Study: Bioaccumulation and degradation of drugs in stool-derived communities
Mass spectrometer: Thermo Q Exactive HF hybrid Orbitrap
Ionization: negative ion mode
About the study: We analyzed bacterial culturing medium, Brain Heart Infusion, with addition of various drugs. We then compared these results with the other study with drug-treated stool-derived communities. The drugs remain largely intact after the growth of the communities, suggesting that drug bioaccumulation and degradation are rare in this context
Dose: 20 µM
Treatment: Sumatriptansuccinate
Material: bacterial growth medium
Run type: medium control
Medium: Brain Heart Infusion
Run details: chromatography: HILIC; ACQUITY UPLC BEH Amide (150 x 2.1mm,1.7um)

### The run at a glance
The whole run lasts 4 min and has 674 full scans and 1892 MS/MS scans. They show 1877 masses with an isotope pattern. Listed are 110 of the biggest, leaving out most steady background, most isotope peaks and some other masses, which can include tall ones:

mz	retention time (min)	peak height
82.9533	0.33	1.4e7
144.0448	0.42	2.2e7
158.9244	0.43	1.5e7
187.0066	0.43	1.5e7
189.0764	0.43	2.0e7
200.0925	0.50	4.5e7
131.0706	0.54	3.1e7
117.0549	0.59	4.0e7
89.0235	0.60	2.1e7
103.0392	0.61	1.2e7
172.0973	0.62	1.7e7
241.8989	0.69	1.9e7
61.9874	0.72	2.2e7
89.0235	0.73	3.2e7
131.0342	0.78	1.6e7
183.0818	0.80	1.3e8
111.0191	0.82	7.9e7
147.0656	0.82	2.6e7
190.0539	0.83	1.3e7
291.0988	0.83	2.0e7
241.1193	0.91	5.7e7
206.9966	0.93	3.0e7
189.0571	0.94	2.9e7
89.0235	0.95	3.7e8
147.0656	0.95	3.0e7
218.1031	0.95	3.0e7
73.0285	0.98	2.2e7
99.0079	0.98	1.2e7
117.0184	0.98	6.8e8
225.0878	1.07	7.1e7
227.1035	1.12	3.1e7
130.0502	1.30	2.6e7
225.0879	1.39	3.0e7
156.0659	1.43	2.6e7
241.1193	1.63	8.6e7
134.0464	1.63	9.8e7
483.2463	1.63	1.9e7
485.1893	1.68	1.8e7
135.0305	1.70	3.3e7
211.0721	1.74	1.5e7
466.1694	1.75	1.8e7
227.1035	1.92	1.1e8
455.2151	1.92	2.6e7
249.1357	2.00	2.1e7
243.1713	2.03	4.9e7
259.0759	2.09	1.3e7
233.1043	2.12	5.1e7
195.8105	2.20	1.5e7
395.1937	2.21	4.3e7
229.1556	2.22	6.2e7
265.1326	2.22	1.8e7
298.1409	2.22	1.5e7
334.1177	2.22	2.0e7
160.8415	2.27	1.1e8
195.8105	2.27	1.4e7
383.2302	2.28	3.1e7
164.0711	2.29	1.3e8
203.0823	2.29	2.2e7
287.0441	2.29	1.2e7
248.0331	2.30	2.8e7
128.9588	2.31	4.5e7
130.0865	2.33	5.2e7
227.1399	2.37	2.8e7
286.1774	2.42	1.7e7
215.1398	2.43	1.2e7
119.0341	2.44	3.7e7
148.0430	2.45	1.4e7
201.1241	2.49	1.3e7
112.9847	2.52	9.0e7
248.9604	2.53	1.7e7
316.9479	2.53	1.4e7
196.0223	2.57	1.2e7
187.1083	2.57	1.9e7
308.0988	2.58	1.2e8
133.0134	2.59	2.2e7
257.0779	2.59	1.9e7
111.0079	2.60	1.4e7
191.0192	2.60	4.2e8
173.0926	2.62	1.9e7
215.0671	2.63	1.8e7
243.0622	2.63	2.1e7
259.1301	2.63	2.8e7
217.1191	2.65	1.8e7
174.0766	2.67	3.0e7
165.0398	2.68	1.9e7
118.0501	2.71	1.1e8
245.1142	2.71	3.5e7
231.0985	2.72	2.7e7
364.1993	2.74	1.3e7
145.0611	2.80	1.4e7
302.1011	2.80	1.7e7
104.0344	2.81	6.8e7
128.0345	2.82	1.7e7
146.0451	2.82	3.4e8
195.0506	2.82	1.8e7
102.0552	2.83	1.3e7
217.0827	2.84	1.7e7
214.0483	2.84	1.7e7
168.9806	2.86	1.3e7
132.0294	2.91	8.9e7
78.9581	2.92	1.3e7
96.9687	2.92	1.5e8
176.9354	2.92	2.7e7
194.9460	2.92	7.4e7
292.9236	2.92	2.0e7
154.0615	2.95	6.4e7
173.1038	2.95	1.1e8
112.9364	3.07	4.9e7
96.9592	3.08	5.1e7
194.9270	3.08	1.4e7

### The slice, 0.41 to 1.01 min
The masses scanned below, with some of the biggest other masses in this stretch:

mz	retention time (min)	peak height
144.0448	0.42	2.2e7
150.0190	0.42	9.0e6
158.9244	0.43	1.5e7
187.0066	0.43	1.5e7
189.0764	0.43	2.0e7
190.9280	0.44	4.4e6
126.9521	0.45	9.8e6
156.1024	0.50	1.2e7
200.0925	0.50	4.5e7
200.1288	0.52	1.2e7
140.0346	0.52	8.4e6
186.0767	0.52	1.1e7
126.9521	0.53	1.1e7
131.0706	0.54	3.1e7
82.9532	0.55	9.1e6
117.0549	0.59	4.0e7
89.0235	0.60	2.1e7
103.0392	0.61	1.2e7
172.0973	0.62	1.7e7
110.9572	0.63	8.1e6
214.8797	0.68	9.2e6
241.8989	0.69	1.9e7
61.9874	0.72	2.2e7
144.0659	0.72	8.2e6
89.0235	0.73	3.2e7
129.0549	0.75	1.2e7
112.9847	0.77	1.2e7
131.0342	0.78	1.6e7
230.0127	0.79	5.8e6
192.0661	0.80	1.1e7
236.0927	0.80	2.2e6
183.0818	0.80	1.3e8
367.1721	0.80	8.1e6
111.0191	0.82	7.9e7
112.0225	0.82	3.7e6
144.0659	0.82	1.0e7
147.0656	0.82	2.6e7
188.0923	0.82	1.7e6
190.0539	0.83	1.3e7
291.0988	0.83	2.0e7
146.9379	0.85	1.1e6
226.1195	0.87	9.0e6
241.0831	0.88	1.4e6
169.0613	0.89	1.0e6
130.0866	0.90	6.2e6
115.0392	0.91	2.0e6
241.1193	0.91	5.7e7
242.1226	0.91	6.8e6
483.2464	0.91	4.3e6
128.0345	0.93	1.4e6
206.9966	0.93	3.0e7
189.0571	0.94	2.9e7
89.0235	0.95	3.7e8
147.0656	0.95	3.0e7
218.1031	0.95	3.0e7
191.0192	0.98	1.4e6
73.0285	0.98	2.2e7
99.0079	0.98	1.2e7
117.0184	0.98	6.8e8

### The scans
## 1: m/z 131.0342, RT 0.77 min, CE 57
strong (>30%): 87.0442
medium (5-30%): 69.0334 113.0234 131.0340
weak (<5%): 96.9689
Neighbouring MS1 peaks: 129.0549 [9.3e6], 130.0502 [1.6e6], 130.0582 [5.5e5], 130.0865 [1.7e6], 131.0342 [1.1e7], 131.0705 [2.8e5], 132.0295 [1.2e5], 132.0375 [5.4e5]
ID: Tentatively Glutaric acid, O=C(O)CCCC(=O)O (C5H8O4, [M-H]-).
Peak assignments: 69.0334 C4H5O-; 87.0442 C4H7O2-; 113.0234 C5H5O3-; 131.0340 precursor
Structure candidates for C5H8O4 [M-H]-, most likely first: 65% Glutaric acid, O=C(O)CCCC(=O)O; 4% Methylsuccinic acid, CC(CC(=O)O)C(=O)O; 3% 2-hydroxy-2-methyl-3-oxobutanoic acid, CC(=O)C(C)(O)C(=O)O; 28% none of these

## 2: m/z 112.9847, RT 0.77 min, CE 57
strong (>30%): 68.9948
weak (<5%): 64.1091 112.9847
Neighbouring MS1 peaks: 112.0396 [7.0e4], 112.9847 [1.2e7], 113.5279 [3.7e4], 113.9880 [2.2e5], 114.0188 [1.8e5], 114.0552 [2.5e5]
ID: [M-H]- of C2HF3O2, probably Trifluoroacetic acid, O=C(O)C(F)(F)F. This scan alone may not settle the call.
Peak assignments: 68.9948 CF3-; 112.9847 precursor
Structure candidates for C2HF3O2 [M-H]-, most likely first: 78% Trifluoroacetic acid, O=C(O)C(F)(F)F; 22% none of these

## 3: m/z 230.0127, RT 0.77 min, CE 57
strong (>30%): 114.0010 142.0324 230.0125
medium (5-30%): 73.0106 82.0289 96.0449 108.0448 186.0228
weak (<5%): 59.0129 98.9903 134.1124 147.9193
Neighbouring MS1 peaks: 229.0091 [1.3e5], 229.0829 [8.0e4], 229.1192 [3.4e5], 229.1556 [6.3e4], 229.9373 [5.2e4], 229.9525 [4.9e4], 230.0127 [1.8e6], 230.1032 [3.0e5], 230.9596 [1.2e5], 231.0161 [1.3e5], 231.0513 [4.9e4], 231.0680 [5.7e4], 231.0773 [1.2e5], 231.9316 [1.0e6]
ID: Tentatively O=C(O)C1CSC2(C(=O)O)CCC(=O)N12 (C8H9NO5S, [M-H]-).
Peak assignments: 59.0129 C2H3O2-; 73.0106 C3H5S-; 82.0289 C4H4NO-; 96.0449 C5H6NO-; 98.9903 C4H3OS-; 108.0448 C6H6NO-; 114.0010 C4H4NOS-; 142.0324 C6H8NOS-; 186.0228 C7H8NO3S-; 230.0125 precursor
Structure candidates for C8H9NO5S [M-H]-, most likely first: 54% O=C(O)C1CSC2(C(=O)O)CCC(=O)N12; 46% none of these

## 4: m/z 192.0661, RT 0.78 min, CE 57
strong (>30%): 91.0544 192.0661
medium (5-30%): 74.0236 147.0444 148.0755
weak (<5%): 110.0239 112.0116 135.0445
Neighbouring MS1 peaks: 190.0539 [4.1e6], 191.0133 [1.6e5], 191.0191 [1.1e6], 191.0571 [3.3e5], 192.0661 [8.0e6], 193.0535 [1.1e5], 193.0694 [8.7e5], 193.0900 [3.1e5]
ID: [M-H]- of C10H11NO3, probably N-Formyl-phenylalanine, O=CNC(Cc1ccccc1)C(=O)O.
Peak assignments: 74.0236 C2H4NO2- glycinate; 91.0544 C7H7- (*Cc1ccccc1); 110.0239 C5H4NO2-; 135.0445 C8H7O2-; 147.0444 C9H7O2-; 148.0755 C9H10NO-; 192.0661 precursor
Structure candidates for C10H11NO3 [M-H]-, most likely first: 79% N-Formyl-phenylalanine, O=CNC(Cc1ccccc1)C(=O)O; 21% none of these

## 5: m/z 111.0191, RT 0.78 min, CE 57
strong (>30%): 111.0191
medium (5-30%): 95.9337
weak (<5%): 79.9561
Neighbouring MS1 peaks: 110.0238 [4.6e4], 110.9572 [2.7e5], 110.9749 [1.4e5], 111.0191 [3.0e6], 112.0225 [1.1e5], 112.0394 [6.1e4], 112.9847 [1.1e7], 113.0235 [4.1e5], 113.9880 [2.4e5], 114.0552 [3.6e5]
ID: Tentative composition C4H3N2O2-. This scan alone may not settle the call.

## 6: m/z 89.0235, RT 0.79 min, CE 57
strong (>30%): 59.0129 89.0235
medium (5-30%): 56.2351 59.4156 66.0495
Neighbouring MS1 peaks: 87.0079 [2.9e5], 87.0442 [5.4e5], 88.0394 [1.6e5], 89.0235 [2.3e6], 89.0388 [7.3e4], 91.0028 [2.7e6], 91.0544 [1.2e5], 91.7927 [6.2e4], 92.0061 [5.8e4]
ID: Tentative composition C3H5O3-. Possibly formed in the source.
Peak assignments: 59.0129 C2H3O2-; 89.0235 precursor

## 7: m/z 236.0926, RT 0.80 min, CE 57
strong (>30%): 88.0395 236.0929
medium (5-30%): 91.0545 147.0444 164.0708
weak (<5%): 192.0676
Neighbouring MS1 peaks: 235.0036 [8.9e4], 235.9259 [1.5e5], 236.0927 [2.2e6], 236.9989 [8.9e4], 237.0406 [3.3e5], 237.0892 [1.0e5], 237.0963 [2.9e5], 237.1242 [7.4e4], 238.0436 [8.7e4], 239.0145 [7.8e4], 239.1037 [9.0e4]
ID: [M-H]- of C12H15NO4; probably N-lactoyl-phenylalanine, CC(O)C(=O)NC(Cc1ccccc1)C(=O)O or a near isomer. Likely class: Carboxylic acids and derivatives.
Peak assignments: 88.0395 C3H6NO2-; 91.0545 C7H7-; 147.0444 C9H7O2-; 164.0708 C9H10NO2-; 236.0929 precursor
Structure candidates for C12H15NO4 [M-H]-, most likely first: 48% N-lactoyl-phenylalanine, CC(O)C(=O)NC(Cc1ccccc1)C(=O)O; 11% 1-carboxyethylphenylalanine, CC(NC(Cc1ccccc1)C(=O)O)C(=O)O; 3% 2-[(2-methoxyacetyl)amino]-3-phenylpropanoic acid, COCC(=O)NC(Cc1ccccc1)C(=O)O; 38% none of these

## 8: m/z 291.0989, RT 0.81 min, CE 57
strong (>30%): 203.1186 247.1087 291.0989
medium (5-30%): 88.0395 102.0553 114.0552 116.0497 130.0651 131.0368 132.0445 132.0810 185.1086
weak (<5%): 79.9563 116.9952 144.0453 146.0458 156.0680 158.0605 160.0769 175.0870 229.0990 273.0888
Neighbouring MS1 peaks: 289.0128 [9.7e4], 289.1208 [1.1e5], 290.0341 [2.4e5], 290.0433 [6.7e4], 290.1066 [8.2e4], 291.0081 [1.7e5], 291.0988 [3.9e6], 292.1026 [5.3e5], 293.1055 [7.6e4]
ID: Tentative composition C14H15N2O5-.
Peak assignments: 88.0395 C3H6NO2-; 102.0553 C4H8NO2-; 114.0552 C5H8NO2-; 116.0497 C8H6N-; 130.0651 C9H8N-; 132.0445 C8H6NO-; 132.0810 C9H10N-; 144.0453 C9H6NO-; 146.0458 C5H8NO4-; 158.0605 C10H8NO-; 175.0870 C10H11N2O-; 185.1086 C12H13N2-; 203.1186 C12H15N2O-; 247.1087 C13H15N2O3-; 291.0989 precursor

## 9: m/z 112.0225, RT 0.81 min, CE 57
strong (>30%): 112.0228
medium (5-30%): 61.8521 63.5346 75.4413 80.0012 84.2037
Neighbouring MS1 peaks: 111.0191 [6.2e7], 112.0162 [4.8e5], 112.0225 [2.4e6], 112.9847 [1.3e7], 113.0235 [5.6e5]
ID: Tentative composition C4H3N2O2-. What was isolated is the M+1 isotope of that ion.

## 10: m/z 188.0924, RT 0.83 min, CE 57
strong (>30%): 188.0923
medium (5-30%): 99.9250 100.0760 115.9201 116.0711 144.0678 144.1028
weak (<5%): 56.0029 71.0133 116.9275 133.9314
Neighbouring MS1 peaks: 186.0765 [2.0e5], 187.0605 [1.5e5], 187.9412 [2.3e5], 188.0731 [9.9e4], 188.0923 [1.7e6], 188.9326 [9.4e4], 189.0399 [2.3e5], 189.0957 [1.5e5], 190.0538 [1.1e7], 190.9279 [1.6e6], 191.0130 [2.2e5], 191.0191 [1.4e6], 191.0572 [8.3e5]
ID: Likely formula C8H15NO4 ([M-H]-, ion C8H14NO4-).

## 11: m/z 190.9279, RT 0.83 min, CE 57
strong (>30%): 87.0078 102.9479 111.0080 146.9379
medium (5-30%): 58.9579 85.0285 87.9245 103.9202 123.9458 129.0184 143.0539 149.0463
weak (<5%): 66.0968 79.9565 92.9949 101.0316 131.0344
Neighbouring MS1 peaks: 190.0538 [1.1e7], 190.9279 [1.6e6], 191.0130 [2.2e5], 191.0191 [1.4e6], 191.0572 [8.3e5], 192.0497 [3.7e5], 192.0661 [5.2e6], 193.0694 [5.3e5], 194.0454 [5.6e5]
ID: Reads as inorganic or metal-containing ion. The spectrum may be mixed.

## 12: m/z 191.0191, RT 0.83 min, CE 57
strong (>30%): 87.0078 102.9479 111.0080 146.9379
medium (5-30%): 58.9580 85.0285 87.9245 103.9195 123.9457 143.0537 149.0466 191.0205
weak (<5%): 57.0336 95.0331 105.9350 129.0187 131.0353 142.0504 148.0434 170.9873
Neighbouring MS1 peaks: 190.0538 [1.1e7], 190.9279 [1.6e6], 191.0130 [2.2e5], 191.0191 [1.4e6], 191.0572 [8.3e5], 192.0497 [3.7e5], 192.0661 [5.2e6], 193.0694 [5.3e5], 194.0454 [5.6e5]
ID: Ion formula C6H7O7-; adduct and structure open. This scan alone may not settle the call. Some main peaks are unassigned, so the spectrum may be mixed. The spectrum may be mixed.

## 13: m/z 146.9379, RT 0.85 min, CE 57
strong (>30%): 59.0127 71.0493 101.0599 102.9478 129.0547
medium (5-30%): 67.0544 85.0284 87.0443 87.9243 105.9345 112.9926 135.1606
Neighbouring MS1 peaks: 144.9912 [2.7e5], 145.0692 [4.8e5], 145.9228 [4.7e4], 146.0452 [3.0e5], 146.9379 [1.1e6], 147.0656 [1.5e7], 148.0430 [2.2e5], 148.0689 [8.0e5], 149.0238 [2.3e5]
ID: Reads as inorganic or metal-containing ion. This scan alone may not settle the call. The spectrum may be mixed.

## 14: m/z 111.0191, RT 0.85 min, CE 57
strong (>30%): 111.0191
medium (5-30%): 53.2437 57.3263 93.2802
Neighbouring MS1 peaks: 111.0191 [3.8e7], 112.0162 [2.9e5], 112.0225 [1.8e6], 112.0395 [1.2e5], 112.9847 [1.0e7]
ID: Tentative composition C4H3N2O2-. This scan alone may not settle the call.

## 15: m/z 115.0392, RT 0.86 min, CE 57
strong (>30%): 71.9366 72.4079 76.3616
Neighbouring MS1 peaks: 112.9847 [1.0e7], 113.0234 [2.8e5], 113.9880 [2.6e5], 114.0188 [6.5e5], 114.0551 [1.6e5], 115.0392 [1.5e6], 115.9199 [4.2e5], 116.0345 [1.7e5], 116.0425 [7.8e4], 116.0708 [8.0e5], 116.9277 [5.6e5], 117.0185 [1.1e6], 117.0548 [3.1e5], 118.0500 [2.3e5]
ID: Ion formula C5H7O3-; adduct and structure open. This scan alone may not settle the call. Some main peaks are unassigned, so the spectrum may be mixed.

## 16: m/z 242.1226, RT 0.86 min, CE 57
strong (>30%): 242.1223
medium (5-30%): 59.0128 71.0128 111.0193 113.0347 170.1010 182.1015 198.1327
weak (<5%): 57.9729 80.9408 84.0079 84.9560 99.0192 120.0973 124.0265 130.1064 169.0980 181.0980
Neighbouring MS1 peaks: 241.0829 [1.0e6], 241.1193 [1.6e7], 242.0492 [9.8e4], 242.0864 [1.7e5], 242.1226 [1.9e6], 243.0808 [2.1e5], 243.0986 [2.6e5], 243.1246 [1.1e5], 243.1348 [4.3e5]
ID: Ion formula C11H17N2O4-; adduct and structure open. What was isolated is the M+1 isotope of that ion.

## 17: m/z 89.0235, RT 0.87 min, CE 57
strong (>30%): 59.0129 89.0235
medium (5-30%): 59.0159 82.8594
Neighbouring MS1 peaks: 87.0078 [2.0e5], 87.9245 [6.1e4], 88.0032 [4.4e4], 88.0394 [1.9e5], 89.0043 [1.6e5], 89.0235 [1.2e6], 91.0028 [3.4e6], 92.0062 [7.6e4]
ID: Likely formula C3H6O3 ([M-H]-, ion C3H5O3-). This scan alone may not settle the call.
Peak assignments: 59.0129 C2H3O2-; 89.0235 precursor
Structure candidates for C3H6O3 [M-H]-, most likely first: 5% 3-hydroxypropionic acid, O=C(O)CCO; 3% Methoxyacetic acid, COCC(=O)O; 3% 3-(hydroxymethyl)oxiran-2-ol, OCC1OC1O; 89% none of these

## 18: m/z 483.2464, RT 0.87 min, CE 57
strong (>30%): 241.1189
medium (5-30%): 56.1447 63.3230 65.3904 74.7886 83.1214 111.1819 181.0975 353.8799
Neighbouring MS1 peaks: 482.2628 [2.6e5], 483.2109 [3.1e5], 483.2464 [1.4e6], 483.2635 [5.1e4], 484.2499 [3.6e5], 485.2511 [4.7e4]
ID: Tentative composition C22H35N4O8-. This ion alone may not settle the call. Some main peaks are unassigned, so the spectrum may be mixed.

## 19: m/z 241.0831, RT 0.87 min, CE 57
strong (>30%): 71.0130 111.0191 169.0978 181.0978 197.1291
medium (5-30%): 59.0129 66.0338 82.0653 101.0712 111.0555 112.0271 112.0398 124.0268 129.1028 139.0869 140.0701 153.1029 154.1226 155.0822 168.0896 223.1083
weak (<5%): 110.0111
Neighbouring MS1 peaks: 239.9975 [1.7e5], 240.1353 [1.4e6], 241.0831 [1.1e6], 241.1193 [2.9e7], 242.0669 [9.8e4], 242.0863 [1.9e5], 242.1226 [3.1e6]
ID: Tentative composition C8H18O6P-. This ion alone may not settle the call. The spectrum may be mixed.

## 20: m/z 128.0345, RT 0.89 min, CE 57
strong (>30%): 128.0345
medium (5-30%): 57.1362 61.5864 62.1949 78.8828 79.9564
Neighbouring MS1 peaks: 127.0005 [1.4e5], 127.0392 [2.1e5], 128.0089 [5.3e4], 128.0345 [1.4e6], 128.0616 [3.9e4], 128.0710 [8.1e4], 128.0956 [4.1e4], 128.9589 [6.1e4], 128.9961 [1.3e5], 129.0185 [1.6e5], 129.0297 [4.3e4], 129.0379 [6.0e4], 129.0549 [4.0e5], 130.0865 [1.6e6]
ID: Ion formula C5H6NO3-; adduct and structure open. This scan alone may not settle the call.

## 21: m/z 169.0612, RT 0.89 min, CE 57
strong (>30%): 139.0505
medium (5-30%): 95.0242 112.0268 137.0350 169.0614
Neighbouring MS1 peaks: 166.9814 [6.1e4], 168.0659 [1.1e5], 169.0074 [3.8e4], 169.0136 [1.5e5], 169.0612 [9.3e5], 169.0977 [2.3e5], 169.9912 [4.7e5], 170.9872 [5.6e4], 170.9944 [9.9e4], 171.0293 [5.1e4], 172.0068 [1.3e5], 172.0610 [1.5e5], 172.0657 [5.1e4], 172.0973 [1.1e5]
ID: Tentative composition C7H9N2O3-.
Peak assignments: 95.0242 C4H3N2O-; 137.0350 C6H5N2O2-; 139.0505 C6H7N2O2-; 169.0614 precursor

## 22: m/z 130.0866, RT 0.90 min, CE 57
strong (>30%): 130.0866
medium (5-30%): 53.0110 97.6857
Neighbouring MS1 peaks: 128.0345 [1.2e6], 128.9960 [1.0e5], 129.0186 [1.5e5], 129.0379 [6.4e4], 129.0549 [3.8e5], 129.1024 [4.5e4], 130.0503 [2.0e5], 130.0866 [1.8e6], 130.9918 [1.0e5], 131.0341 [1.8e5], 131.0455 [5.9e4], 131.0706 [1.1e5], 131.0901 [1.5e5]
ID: Tentative composition C6H12NO2-. This scan alone may not settle the call.

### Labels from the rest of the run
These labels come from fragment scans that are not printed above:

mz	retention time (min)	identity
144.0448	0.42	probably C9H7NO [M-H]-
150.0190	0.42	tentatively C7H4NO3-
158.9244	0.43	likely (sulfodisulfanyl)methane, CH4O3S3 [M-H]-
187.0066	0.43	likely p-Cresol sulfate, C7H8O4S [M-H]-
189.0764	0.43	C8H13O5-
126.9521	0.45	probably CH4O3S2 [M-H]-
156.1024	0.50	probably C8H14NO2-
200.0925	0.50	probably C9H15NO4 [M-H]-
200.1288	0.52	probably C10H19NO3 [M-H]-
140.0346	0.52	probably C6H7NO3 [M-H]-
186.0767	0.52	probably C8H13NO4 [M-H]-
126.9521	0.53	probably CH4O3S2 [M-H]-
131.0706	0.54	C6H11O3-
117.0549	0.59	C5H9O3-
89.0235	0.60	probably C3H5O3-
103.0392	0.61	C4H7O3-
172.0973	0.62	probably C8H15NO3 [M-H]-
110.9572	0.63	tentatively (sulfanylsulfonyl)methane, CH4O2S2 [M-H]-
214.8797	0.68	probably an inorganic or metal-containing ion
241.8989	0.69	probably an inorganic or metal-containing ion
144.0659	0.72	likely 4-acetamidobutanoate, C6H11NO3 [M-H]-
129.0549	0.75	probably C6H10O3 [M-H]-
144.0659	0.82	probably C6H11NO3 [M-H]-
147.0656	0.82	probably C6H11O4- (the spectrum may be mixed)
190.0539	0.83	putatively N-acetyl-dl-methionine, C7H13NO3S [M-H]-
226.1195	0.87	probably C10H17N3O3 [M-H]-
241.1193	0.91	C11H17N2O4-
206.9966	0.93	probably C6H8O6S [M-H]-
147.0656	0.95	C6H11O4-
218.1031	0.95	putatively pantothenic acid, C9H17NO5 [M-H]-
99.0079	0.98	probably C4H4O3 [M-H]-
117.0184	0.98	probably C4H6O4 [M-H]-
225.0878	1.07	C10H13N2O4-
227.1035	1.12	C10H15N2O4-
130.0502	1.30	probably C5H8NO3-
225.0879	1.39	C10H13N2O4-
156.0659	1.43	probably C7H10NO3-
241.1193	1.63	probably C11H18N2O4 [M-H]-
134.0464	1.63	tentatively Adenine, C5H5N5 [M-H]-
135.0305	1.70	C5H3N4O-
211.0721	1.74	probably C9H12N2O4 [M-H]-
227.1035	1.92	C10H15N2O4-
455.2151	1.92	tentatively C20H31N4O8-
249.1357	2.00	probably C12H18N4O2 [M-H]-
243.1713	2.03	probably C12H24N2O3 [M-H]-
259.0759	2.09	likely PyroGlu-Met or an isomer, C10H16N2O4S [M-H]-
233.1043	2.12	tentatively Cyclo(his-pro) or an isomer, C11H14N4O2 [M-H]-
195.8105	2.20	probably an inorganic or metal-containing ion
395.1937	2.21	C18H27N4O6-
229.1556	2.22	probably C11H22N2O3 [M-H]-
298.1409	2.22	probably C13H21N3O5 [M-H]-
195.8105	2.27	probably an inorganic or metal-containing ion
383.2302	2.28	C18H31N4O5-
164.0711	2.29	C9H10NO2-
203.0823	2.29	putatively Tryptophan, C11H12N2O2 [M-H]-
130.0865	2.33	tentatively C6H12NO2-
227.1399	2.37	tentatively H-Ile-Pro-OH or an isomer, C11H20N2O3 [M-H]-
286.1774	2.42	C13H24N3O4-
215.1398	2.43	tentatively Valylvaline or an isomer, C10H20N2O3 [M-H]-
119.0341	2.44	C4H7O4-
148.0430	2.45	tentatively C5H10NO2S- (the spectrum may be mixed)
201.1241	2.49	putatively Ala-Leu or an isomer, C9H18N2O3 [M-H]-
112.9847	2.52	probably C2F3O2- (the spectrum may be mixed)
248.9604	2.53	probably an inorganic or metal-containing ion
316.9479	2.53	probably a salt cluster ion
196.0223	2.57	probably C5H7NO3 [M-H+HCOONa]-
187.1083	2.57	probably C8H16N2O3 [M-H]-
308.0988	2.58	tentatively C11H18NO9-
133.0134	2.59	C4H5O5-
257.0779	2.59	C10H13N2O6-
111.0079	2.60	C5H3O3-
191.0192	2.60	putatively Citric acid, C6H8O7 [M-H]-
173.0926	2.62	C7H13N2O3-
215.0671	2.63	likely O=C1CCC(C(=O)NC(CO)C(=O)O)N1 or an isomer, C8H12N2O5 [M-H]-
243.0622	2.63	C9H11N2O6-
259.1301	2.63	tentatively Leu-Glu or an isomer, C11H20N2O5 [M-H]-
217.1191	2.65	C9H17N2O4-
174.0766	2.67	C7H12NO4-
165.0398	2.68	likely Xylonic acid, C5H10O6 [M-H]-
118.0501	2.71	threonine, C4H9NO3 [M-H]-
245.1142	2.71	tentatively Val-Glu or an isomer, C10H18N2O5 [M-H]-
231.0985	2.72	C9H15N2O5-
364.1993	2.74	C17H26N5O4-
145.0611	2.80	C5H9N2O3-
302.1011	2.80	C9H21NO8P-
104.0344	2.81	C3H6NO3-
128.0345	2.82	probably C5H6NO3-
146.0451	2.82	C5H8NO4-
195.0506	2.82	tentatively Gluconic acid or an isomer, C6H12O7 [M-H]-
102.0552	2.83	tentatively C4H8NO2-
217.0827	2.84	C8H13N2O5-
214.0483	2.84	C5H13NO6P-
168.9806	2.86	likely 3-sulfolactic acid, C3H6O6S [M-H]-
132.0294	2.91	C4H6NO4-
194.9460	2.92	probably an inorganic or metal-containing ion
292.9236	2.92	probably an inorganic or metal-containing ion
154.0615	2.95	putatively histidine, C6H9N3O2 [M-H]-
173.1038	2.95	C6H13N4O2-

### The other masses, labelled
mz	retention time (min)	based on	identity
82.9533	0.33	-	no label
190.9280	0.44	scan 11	probably an inorganic or metal-containing ion
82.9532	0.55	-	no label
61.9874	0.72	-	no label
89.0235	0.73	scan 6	tentatively C3H5O3-
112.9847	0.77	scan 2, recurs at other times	likely Trifluoroacetic acid, C2HF3O2 [M-H]-, usually a lab contaminant (perhaps background, or a peak's tail)
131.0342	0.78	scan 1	tentatively Glutaric acid, C5H8O4 [M-H]-
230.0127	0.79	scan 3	tentatively O=C(O)C1CSC2(C(=O)O)CCC(=O)N12, C8H9NO5S [M-H]-
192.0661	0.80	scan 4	likely N-Formyl-phenylalanine, C10H11NO3 [M-H]-
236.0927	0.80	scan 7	likely N-lactoyl-phenylalanine or an isomer, C12H15NO4 [M-H]-
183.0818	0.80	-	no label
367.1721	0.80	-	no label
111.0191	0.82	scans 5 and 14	tentatively C4H3N2O2-
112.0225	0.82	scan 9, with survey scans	probably an isotope peak of 111.0191
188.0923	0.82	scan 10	probably C8H15NO4 [M-H]-
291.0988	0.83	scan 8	tentatively C14H15N2O5-
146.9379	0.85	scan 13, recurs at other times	probably an inorganic or metal-containing ion (perhaps background, or a peak's tail)
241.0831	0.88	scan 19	tentatively C8H18O6P- (the spectrum may be mixed)
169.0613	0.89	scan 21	tentatively C7H9N2O3-
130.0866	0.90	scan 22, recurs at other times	tentatively C6H12NO2- (perhaps background, or a peak's tail)
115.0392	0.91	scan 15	probably C5H7O3- (the spectrum may be mixed)
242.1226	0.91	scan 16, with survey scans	probably an isotope peak of 241.1193
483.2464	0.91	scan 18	tentatively C22H35N4O8- (the spectrum may be mixed)
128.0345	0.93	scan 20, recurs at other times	probably C5H6NO3- (perhaps background, or a peak's tail)
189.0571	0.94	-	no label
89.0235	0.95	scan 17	probably C3H6O3 [M-H]-
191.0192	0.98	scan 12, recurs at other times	probably C6H7O7- (the spectrum may be mixed) (perhaps background, or a peak's tail)
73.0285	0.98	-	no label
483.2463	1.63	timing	probably [2M-H]- of the molecule that gives 241.1193 (C11H18N2O4)
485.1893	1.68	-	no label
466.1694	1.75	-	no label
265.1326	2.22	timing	probably [M+Cl]- of the molecule that gives 229.1556 (C11H22N2O3)
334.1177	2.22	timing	probably [M+Cl]- of the molecule that gives 298.1409 (C13H21N3O5)
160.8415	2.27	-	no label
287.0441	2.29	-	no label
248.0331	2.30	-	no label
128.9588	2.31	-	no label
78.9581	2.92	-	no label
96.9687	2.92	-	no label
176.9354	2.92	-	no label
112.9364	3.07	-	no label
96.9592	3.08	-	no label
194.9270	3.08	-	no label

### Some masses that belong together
- At 1.63 min, 2 masses probably come from one molecule, C11H18N2O4: 241.1193 [M-H]- and 483.2463 [2M-H]-.
- At 2.22 min, 2 masses probably come from one molecule, C11H22N2O3: 229.1556 [M-H]- and 265.1326 [M+Cl]-.
- At 2.22 min, 2 masses probably come from one molecule, C13H21N3O5: 298.1409 [M-H]- and 334.1177 [M+Cl]-.